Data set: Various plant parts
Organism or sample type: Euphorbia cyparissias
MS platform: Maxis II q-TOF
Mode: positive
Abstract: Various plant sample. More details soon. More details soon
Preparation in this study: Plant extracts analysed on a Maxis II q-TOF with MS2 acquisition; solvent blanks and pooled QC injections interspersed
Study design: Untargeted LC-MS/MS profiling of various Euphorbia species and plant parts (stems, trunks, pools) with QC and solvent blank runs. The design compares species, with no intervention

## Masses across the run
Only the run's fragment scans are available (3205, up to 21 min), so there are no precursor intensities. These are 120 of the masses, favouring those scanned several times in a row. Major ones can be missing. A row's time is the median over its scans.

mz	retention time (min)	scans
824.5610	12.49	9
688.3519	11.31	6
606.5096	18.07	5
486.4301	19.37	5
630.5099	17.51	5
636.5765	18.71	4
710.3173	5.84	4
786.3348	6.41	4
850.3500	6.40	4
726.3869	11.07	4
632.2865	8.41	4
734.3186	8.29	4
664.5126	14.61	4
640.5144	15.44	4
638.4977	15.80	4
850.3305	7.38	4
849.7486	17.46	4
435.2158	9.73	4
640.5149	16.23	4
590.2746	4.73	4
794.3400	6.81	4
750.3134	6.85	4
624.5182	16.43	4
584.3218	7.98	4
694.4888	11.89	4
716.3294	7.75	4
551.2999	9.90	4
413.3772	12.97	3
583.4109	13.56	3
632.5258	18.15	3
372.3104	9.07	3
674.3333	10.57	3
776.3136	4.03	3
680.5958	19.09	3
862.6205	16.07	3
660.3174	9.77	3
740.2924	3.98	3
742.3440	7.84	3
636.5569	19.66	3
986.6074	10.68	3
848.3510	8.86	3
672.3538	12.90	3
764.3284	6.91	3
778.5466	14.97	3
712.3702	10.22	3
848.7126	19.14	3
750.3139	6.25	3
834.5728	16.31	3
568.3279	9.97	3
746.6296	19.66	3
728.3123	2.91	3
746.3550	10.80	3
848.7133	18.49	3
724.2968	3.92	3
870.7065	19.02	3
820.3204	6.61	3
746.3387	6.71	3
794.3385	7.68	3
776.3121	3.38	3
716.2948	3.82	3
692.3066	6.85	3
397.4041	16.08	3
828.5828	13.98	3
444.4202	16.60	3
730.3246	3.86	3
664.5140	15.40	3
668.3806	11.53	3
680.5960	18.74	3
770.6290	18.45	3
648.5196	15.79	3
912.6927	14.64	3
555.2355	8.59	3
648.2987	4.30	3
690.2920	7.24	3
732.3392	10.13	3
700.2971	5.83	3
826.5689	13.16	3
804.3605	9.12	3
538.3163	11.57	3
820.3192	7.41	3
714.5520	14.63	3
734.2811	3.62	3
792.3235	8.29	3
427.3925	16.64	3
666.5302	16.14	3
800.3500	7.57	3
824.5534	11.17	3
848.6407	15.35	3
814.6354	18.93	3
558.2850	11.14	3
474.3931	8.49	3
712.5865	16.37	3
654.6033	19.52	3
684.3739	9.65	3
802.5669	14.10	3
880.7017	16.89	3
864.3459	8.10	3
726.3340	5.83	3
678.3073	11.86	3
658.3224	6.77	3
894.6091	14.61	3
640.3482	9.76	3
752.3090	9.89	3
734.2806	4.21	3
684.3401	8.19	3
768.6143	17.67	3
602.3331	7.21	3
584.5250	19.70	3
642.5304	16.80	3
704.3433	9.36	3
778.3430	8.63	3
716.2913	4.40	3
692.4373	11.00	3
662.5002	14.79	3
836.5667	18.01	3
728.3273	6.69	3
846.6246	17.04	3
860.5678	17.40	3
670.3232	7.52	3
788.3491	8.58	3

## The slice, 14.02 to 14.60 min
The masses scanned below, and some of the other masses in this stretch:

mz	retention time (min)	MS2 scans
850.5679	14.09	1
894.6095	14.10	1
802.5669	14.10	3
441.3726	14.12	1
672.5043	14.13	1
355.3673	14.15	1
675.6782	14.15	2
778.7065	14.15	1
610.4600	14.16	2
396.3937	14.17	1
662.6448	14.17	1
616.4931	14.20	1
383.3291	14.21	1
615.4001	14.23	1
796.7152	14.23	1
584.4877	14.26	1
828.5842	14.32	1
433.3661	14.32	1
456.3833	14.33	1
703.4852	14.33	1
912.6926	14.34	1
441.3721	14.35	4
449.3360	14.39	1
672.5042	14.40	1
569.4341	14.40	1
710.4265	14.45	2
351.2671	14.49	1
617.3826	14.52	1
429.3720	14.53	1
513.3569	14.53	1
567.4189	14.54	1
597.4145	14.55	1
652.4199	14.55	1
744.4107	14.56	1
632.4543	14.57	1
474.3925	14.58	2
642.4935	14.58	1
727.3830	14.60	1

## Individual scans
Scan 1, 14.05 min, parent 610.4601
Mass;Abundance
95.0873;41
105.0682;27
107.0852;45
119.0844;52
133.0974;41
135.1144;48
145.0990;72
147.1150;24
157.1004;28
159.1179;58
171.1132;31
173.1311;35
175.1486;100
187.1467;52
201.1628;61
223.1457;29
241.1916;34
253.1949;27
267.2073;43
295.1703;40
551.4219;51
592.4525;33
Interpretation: Best ion formula, uncertain: C42H60NO2+. (p = 0.68).
Peaks:
592.4525 C42H58NO+ (loss of H2O)
551.4219 C40H55O+ (loss of C2H5NO)
295.1703 C20H23O2+
253.1949 C19H25+
201.1628 C15H21+
187.1467 C14H19+
175.1486 C13H19+
173.1311 C13H17+
159.1179 C12H15+
157.1004 C12H13+
119.0844 C9H11+
107.0852 C8H11+

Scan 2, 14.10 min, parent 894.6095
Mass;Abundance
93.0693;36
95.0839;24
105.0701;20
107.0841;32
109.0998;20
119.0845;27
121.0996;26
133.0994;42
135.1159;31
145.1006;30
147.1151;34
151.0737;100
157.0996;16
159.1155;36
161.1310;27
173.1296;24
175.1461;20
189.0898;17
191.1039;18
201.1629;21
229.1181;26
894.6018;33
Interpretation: Low-mass fragments fit 105.0701 C8H9+.

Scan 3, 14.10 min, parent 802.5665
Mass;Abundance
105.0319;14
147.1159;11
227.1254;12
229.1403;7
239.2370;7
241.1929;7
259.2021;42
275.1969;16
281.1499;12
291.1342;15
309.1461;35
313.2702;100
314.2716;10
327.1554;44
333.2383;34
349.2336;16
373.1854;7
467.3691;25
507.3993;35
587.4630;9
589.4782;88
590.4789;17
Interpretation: No annotation.

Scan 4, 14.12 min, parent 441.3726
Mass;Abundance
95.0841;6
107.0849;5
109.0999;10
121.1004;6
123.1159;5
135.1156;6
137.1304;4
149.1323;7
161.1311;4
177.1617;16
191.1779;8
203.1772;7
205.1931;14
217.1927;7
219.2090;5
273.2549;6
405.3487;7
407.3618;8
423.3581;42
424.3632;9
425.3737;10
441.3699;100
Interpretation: Composition C30H49O2+; not identified further. A better scan would help confirm this.

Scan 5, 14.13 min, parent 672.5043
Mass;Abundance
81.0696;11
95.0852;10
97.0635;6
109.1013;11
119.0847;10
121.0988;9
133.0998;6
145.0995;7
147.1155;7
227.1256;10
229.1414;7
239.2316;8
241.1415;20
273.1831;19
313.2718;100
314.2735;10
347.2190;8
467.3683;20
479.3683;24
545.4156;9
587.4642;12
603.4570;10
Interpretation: Low-mass fragments fit 109.1013 C8H13+, 95.0852 C7H11+, 81.0696 C6H9+.

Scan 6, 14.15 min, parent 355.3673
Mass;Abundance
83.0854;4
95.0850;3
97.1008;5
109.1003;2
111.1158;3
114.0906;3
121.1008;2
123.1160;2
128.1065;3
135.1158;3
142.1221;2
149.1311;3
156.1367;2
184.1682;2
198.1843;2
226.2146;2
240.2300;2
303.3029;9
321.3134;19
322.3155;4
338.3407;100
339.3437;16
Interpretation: Best ion formula, uncertain: C22H47N2O+. (p = 0.81).
Peaks:
338.3407 C22H44NO+ (loss of NH3)
97.1008 C7H13+

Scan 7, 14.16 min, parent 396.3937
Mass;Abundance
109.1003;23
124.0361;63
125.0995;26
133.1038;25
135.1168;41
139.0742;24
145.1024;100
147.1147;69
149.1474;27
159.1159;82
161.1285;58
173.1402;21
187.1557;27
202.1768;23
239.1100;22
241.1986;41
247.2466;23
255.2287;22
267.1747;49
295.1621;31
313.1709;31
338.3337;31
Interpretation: Best ion formula, uncertain: C24H50N3O+. This ion alone may not settle the call.

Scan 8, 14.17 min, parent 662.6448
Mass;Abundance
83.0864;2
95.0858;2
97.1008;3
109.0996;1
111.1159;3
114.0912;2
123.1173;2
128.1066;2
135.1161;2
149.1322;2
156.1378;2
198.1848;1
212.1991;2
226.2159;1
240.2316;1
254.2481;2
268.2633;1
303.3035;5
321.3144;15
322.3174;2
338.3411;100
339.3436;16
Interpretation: Formula candidates: C43H84NO3+ 0.76. Assuming C43H84NO3+: fragments: 338.3411 C22H44NO+, 321.3144 C22H41O+, 303.3035 C22H39+.

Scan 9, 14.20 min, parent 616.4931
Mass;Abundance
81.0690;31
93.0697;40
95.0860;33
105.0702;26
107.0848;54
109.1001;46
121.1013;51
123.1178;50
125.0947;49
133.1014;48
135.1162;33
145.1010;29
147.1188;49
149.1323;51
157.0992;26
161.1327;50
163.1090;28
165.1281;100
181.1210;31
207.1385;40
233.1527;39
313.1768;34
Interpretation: Best ion formula, uncertain: C38H66NO5+. (p = 0.54).
Peaks:
233.1527 C15H21O2+
207.1385 C13H19O2+
181.1210 C11H17O2+
165.1281 C11H17O+
161.1327 C12H17+
149.1323 C11H17+
145.1010 C11H13+
135.1162 C10H15+
133.1014 C10H13+
123.1178 C9H15+
121.1013 C9H13+
109.1001 C8H13+
107.0848 C8H11+
105.0702 C8H9+
95.0860 C7H11+
93.0697 C7H9+
81.0690 C6H9+

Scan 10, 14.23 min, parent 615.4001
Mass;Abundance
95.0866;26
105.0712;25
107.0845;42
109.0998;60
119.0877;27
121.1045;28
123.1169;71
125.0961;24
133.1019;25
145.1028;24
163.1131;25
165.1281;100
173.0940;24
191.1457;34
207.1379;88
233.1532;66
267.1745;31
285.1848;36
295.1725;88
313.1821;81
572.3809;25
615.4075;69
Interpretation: Best ion formula, uncertain: C40H55O5+. (p = 0.75). Class: Prenol lipids. A better scan would help confirm this.
Peaks:
615.4075 C40H55O5+ (precursor)
313.1821 C20H25O3+
285.1848 C19H25O2+
267.1745 C19H23O+
233.1532 C15H21O2+
207.1379 C13H19O2+
165.1281 C11H17O+
133.1019 C10H13+
125.0961 C8H13O+
123.1169 C9H15+
107.0845 C8H11+
95.0866 C7H11+

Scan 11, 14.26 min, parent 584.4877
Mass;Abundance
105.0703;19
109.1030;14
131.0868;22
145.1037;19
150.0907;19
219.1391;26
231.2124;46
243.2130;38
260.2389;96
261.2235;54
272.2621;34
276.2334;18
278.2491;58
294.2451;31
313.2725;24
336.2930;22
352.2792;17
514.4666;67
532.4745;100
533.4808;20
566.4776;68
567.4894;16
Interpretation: C34H66NO6+; most likely C34H65NO6 as [M+H]+. No structure assigned. (p = 0.89).
Peaks:
566.4776 C34H64NO5+ (loss of H2O)
313.2725 C19H37O3+
294.2451 C18H32NO2+
278.2491 C18H32NO+
276.2334 C18H30NO+
260.2389 C18H30N+
231.2124 C17H27+
219.1391 C14H19O2+
150.0907 C9H12NO+
131.0868 C10H11+
105.0703 C8H9+

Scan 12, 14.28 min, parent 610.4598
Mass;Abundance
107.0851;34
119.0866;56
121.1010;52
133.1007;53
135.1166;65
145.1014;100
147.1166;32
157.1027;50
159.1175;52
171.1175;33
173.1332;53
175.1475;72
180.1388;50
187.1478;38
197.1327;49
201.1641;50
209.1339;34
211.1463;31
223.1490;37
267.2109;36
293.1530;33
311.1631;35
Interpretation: Best ion formula, uncertain: C42H60NO2+. (p = 0.68).
Peaks:
293.1530 C20H21O2+
267.2109 C20H27+
223.1490 C17H19+
209.1339 C16H17+
201.1641 C15H21+
197.1327 C15H17+
187.1478 C14H19+
180.1388 C11H18NO+
175.1475 C13H19+
173.1332 C13H17+
171.1175 C13H15+
159.1175 C12H15+
147.1166 C11H15+
145.1014 C11H13+
135.1166 C10H15+
133.1007 C10H13+
121.1010 C9H13+
119.0866 C9H11+
107.0851 C8H11+

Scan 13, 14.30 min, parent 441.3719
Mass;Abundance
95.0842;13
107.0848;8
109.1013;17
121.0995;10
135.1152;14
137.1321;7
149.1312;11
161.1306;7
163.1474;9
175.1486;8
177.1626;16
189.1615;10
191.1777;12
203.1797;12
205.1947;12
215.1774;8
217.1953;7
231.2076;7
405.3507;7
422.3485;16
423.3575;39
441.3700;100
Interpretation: Composition C30H49O2+; not identified further. A better scan would help confirm this.

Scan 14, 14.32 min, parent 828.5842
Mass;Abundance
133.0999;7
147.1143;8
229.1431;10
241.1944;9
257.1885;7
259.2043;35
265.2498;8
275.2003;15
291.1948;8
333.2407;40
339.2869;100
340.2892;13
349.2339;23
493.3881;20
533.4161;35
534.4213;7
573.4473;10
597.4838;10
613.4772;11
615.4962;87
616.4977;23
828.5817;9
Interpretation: Not annotated.

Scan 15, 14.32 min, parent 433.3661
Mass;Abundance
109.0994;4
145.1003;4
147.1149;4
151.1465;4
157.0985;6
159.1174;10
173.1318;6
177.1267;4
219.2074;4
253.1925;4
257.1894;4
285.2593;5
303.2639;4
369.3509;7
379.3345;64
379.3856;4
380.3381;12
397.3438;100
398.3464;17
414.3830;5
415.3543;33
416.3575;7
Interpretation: C28H49O3+; most likely C28H48O3 as [M+H]+. No structure assigned. (p = 0.91). Class: Steroids and steroid derivatives.
Peaks:
415.3543 C28H47O2+ (loss of H2O)
397.3438 C28H45O+ (loss of 2 H2O)
379.3345 C28H43+ (loss of 3 H2O)
369.3509 C27H45+ (loss of CH2O2 + H2O)
285.2593 C21H33+ (loss of C7H16O3)
173.1318 C13H17+
159.1174 C12H15+

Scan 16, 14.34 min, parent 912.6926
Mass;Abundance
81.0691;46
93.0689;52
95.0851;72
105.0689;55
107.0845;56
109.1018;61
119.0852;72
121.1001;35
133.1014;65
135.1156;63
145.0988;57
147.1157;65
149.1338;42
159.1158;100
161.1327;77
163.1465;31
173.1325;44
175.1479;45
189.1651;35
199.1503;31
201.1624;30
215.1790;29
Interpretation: Low-mass fragments fit 173.1325 C13H17+, 161.1327 C12H17+, 133.1014 C10H13+, 119.0852 C9H11+, 109.1018 C8H13+, 95.0851 C7H11+.

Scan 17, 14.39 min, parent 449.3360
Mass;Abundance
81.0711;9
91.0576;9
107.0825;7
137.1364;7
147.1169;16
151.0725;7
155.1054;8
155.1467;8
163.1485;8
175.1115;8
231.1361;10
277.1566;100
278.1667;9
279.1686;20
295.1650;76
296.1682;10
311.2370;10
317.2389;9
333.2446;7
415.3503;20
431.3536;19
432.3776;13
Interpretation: Mass differences fit H2S to 415.3503. Low-mass fragments fit 163.1485 C12H19+, 147.1169 C11H15+, 81.0711 C6H9+. Formula candidates: C26H45N2O4+ 0.40.

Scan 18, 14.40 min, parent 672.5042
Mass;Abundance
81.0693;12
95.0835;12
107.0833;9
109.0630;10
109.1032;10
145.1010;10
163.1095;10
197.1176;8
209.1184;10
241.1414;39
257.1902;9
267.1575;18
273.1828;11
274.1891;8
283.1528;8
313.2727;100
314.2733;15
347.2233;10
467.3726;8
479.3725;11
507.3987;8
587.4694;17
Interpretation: Low-mass fragments fit 145.1010 C11H13+.

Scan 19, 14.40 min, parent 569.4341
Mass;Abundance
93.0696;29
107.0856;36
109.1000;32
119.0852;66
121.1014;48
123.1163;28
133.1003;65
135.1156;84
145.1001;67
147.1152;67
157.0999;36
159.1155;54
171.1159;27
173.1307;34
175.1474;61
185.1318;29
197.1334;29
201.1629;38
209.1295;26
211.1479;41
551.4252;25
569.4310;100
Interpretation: [M+H]+ of C40H56O2; a weak lead is Zeaxanthin, CC(C=CC=C(C)C=CC1=C(C)CC(O)CC1(C)C)=CC=CC=C(C)C=CC=C(C)C=CC1=C(C)CC(O)CC1(C)C or something close to it. (p = 0.64).
Peaks:
569.4310 C40H57O2+ (precursor)
551.4252 C40H55O+ (loss of H2O)
211.1479 C16H19+
201.1629 C15H21+
197.1334 C15H17+
185.1318 C14H17+
175.1474 C13H19+
171.1159 C13H15+
159.1155 C12H15+
157.0999 C12H13+
145.1001 C11H13+
135.1156 C10H15+
133.1003 C10H13+
123.1163 C9H15+
121.1014 C9H13+
119.0852 C9H11+
109.1000 C8H13+
107.0856 C8H11+
93.0696 C7H9+
Structure candidates for C40H56O2 [M+H]+, most likely first:
Zeaxanthin, CC(C=CC=C(C)C=CC1=C(C)CC(O)CC1(C)C)=CC=CC=C(C)C=CC=C(C)C=CC1=C(C)CC(O)CC1(C)C 0.49
none of these 0.51

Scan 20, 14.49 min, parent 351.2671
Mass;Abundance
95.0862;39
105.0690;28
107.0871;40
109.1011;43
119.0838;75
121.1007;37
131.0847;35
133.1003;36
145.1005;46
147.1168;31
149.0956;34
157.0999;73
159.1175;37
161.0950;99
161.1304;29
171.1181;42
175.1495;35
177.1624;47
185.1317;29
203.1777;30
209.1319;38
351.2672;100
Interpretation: Composition C25H35O+; not identified further. (p = 1.00). Class: Prenol lipids.
Peaks:
351.2672 C25H35O+ (precursor)
209.1319 C16H17+ (loss of C9H18O)
185.1317 C14H17+ (loss of C11H18O)
177.1624 C13H21+ (loss of C12H14O)
175.1495 C13H19+ (loss of C12H16O)
171.1181 C13H15+ (loss of C12H20O)
161.0950 C11H13O+ (loss of C14H22)
159.1175 C12H15+ (loss of C13H20O)
157.0999 C12H13+ (loss of C13H22O)
149.0956 C10H13O+
147.1168 C11H15+
145.1005 C11H13+
133.1003 C10H13+
131.0847 C10H11+
121.1007 C9H13+
109.1011 C8H13+
105.0690 C8H9+
95.0862 C7H11+

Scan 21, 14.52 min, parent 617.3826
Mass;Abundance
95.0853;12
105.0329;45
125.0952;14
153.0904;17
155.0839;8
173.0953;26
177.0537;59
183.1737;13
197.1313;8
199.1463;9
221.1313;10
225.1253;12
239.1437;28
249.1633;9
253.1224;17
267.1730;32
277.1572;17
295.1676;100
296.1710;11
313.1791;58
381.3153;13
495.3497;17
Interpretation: Low-mass fragments fit 95.0853 C7H11+. Formula candidates: C39H53O6+ 0.32.

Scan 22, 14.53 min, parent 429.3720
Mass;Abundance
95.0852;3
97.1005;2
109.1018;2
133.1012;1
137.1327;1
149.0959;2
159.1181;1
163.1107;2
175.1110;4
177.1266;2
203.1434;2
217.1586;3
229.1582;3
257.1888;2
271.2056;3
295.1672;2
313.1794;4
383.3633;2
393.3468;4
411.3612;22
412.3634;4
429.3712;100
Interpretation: C29H49O2+; most likely C29H48O2 as [M+H]+. No structure assigned. (p = 0.78).
Peaks:
429.3712 C29H49O2+ (precursor)
411.3612 C29H47O+ (loss of H2O)
271.2056 C19H27O+ (loss of C10H22O)
257.1888 C18H25O+ (loss of C11H24O)
229.1582 C16H21O+
217.1586 C15H21O+
203.1434 C14H19O+
177.1266 C12H17O+
175.1110 C12H15O+
163.1107 C11H15O+
149.0959 C10H13O+
137.1327 C10H17+
133.1012 C10H13+
109.1018 C8H13+
97.1005 C7H13+
95.0852 C7H11+
Structure candidates for C29H48O2 [M+H]+, most likely first:
CCC(CCC(C)C1CCC2C3C(=O)C=C4CC(O)CCC4(C)C3CCC12C)C(C)C 0.10
CCC(CCC(C)C1CCC2C3C(C=O)=C4CC(O)CCC4(C)C3CCC12C)C(C)C 0.08
Stigmastane-3,6-dione, CCC(CCC(C)C1CCC2C3CC(=O)C4CC(=O)CCC4(C)C3CCC12C)C(C)C 0.04
none of these 0.78

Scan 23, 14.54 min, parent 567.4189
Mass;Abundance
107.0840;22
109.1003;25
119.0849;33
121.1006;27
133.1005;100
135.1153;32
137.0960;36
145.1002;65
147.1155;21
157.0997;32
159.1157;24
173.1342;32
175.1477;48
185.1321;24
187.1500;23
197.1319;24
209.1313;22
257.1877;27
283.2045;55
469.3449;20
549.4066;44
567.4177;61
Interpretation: C40H55O2+; most likely C40H54O2 as [M+H]+. No structure assigned. (p = 0.95). Class: Prenol lipids.
Peaks:
567.4177 C40H55O2+ (precursor)
549.4066 C40H53O+ (loss of H2O)
469.3449 C34H45O+ (loss of C6H10O)
283.2045 C20H27O+
209.1313 C16H17+
197.1319 C15H17+
185.1321 C14H17+
175.1477 C13H19+
159.1157 C12H15+
145.1002 C11H13+
137.0960 C9H13O+
133.1005 C10H13+
121.1006 C9H13+
119.0849 C9H11+
109.1003 C8H13+

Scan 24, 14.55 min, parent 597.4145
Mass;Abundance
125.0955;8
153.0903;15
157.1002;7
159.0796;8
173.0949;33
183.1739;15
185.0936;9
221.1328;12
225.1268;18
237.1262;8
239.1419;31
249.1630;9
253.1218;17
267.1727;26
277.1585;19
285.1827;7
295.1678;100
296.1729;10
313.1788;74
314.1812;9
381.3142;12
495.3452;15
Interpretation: Best ion formula, uncertain: C37H57O6+. (p = 0.81).
Peaks:
495.3452 C32H47O4+ (loss of C5H10O2)
381.3142 C27H41O+
313.1788 C20H25O3+
295.1678 C20H23O2+
285.1827 C19H25O2+
277.1585 C20H21O+
267.1727 C19H23O+
253.1218 C17H17O2+
249.1630 C19H21+
239.1419 C17H19O+
237.1262 C17H17O+
225.1268 C16H17O+
221.1328 C17H17+
183.1739 C12H23O+
173.0949 C12H13O+
159.0796 C11H11O+
157.1002 C12H13+
153.0903 C9H13O2+
125.0955 C8H13O+

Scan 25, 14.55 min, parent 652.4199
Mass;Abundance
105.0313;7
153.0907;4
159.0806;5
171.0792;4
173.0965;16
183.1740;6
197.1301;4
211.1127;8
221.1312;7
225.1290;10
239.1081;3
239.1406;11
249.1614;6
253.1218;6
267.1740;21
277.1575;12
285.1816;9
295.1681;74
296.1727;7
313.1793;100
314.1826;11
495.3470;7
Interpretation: Formula candidates: C32H63NO10P+ 0.14.

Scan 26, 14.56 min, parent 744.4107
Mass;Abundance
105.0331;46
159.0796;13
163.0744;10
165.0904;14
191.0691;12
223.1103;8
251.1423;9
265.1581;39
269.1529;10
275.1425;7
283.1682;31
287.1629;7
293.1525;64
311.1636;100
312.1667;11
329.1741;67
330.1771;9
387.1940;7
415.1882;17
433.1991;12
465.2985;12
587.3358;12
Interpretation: Formula candidates: C44H58NO9+ 0.11.

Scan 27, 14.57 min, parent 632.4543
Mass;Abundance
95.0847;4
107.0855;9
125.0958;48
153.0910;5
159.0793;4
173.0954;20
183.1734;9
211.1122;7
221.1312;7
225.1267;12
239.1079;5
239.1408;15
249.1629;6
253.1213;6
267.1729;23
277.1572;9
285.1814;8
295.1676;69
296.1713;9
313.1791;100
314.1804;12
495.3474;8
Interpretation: Best ion formula, uncertain: C37H62NO7+. (p = 0.67).
Peaks:
313.1791 C20H25O3+
295.1676 C20H23O2+
277.1572 C20H21O+
267.1729 C19H23O+
253.1213 C17H17O2+
249.1629 C19H21+
239.1079 C16H15O2+
225.1267 C16H17O+
221.1312 C17H17+
211.1122 C15H15O+
183.1734 C12H23O+
173.0954 C12H13O+
159.0793 C11H11O+
153.0910 C9H13O2+
125.0958 C8H13O+
107.0855 C8H11+
95.0847 C7H11+

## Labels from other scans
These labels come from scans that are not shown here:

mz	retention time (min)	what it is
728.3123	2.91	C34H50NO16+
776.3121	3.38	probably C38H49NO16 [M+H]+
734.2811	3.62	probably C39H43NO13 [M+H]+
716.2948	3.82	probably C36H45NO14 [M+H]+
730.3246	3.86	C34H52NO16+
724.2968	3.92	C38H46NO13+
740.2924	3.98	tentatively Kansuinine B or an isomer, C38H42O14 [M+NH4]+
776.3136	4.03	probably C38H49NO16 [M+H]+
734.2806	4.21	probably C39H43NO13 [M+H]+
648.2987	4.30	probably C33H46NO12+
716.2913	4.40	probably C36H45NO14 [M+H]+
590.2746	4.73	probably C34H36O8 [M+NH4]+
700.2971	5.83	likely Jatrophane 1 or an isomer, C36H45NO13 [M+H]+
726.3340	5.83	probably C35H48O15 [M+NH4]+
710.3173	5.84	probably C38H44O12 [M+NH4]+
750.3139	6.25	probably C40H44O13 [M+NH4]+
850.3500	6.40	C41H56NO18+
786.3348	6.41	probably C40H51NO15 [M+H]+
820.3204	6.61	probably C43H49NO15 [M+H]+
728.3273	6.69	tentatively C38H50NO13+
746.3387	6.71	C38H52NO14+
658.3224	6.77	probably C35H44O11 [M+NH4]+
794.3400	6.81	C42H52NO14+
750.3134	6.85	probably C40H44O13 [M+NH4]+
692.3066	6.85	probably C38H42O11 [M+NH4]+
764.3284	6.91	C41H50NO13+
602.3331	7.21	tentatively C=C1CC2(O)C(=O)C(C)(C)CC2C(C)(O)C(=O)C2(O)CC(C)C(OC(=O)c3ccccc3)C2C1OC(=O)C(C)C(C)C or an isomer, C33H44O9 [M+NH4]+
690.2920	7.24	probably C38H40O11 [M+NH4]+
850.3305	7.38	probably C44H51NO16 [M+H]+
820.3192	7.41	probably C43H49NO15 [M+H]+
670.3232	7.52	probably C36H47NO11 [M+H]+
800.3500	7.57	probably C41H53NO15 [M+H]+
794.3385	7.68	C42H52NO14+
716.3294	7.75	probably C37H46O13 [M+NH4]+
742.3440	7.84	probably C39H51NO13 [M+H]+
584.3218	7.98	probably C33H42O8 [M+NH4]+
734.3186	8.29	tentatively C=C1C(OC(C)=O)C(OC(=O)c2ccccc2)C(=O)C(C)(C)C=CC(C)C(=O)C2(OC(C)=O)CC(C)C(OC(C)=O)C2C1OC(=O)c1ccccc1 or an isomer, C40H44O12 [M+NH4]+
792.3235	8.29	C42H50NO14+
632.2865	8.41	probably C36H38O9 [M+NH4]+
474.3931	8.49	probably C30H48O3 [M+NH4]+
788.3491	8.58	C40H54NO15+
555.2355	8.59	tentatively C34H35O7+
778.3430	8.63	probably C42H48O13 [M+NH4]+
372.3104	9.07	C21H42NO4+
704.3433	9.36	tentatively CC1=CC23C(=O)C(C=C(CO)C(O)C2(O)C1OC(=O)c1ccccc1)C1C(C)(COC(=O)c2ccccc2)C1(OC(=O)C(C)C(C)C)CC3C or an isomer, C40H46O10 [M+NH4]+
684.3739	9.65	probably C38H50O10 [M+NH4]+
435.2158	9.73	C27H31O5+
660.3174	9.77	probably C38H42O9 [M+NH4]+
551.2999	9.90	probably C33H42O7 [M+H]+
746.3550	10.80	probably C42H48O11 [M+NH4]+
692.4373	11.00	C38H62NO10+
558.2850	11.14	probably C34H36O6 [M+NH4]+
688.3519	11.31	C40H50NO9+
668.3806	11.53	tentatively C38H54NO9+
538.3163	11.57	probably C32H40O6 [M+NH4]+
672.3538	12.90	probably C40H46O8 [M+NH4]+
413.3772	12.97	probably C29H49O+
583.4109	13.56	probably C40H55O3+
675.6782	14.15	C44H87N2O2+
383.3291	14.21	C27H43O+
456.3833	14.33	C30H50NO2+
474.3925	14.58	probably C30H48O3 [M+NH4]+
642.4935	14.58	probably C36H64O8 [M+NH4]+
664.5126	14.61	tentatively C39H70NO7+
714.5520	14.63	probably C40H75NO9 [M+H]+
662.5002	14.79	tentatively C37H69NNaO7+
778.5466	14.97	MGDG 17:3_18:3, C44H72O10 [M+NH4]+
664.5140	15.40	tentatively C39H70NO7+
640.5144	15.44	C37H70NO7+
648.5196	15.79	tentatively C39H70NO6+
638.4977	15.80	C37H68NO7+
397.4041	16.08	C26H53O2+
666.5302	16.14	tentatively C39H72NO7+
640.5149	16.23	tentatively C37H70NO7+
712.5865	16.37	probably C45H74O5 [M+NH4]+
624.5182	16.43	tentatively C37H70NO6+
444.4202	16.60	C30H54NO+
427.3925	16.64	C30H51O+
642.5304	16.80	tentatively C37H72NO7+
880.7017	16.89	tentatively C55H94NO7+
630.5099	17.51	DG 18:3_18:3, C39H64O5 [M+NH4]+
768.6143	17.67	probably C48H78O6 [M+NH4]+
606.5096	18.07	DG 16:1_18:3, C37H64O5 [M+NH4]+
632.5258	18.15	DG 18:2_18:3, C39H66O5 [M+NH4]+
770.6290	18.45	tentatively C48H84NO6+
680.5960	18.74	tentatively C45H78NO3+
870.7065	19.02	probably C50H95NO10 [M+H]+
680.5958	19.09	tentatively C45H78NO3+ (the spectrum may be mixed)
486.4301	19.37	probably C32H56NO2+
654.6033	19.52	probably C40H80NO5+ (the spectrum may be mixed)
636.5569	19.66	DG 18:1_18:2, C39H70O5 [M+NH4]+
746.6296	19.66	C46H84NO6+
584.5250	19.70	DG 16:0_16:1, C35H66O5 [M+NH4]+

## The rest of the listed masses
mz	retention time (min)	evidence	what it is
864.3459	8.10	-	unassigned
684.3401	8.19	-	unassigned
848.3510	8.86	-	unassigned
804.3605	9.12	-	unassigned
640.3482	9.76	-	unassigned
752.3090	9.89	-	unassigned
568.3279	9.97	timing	probably [M+NH4]+ of the molecule that gives 551.2999 (C33H42O7)
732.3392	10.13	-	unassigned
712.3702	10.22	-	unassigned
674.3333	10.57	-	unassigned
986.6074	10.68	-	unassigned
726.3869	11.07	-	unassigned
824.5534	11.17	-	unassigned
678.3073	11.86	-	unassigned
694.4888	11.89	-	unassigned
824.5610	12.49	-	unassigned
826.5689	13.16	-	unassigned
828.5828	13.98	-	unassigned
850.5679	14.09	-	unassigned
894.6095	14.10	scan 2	unassigned
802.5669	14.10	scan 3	unassigned
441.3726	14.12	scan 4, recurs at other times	probably C30H49O2+ (perhaps background, or a peak's tail)
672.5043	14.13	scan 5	unassigned
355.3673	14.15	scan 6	tentatively C22H47N2O+
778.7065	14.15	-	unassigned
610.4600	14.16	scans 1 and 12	tentatively C42H60NO2+
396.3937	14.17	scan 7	tentatively C24H50N3O+
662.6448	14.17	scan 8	unassigned
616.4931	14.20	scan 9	tentatively C38H66NO5+
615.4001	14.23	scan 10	tentatively C40H55O5+
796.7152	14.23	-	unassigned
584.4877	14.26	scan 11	probably C34H65NO6 [M+H]+
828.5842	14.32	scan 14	unassigned
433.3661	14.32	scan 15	probably C28H48O3 [M+H]+
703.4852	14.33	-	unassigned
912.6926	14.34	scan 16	unassigned
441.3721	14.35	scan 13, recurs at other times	probably C30H49O2+ (perhaps background, or a peak's tail)
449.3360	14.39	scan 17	unassigned
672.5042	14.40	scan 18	unassigned
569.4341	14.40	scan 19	tentatively Zeaxanthin or an isomer, C40H56O2 [M+H]+
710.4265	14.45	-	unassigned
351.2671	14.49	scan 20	C25H35O+
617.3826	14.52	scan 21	unassigned
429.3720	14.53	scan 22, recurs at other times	probably C29H48O2 [M+H]+ (perhaps background, or a peak's tail)
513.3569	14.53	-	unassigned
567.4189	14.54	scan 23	probably C40H54O2 [M+H]+
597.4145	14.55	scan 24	tentatively C37H57O6+
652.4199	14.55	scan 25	unassigned
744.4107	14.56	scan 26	unassigned
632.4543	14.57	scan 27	tentatively C37H62NO7+
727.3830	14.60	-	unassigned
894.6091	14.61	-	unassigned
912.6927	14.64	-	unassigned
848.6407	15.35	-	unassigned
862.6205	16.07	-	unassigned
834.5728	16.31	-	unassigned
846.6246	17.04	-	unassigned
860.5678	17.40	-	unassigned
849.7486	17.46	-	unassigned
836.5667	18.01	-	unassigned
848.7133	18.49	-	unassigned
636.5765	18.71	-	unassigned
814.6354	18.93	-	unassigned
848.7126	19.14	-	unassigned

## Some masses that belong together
- At 9.90 min, 2 masses probably come from one molecule, C33H42O7: 551.2999 [M+H]+ and 568.3279 [M+NH4]+.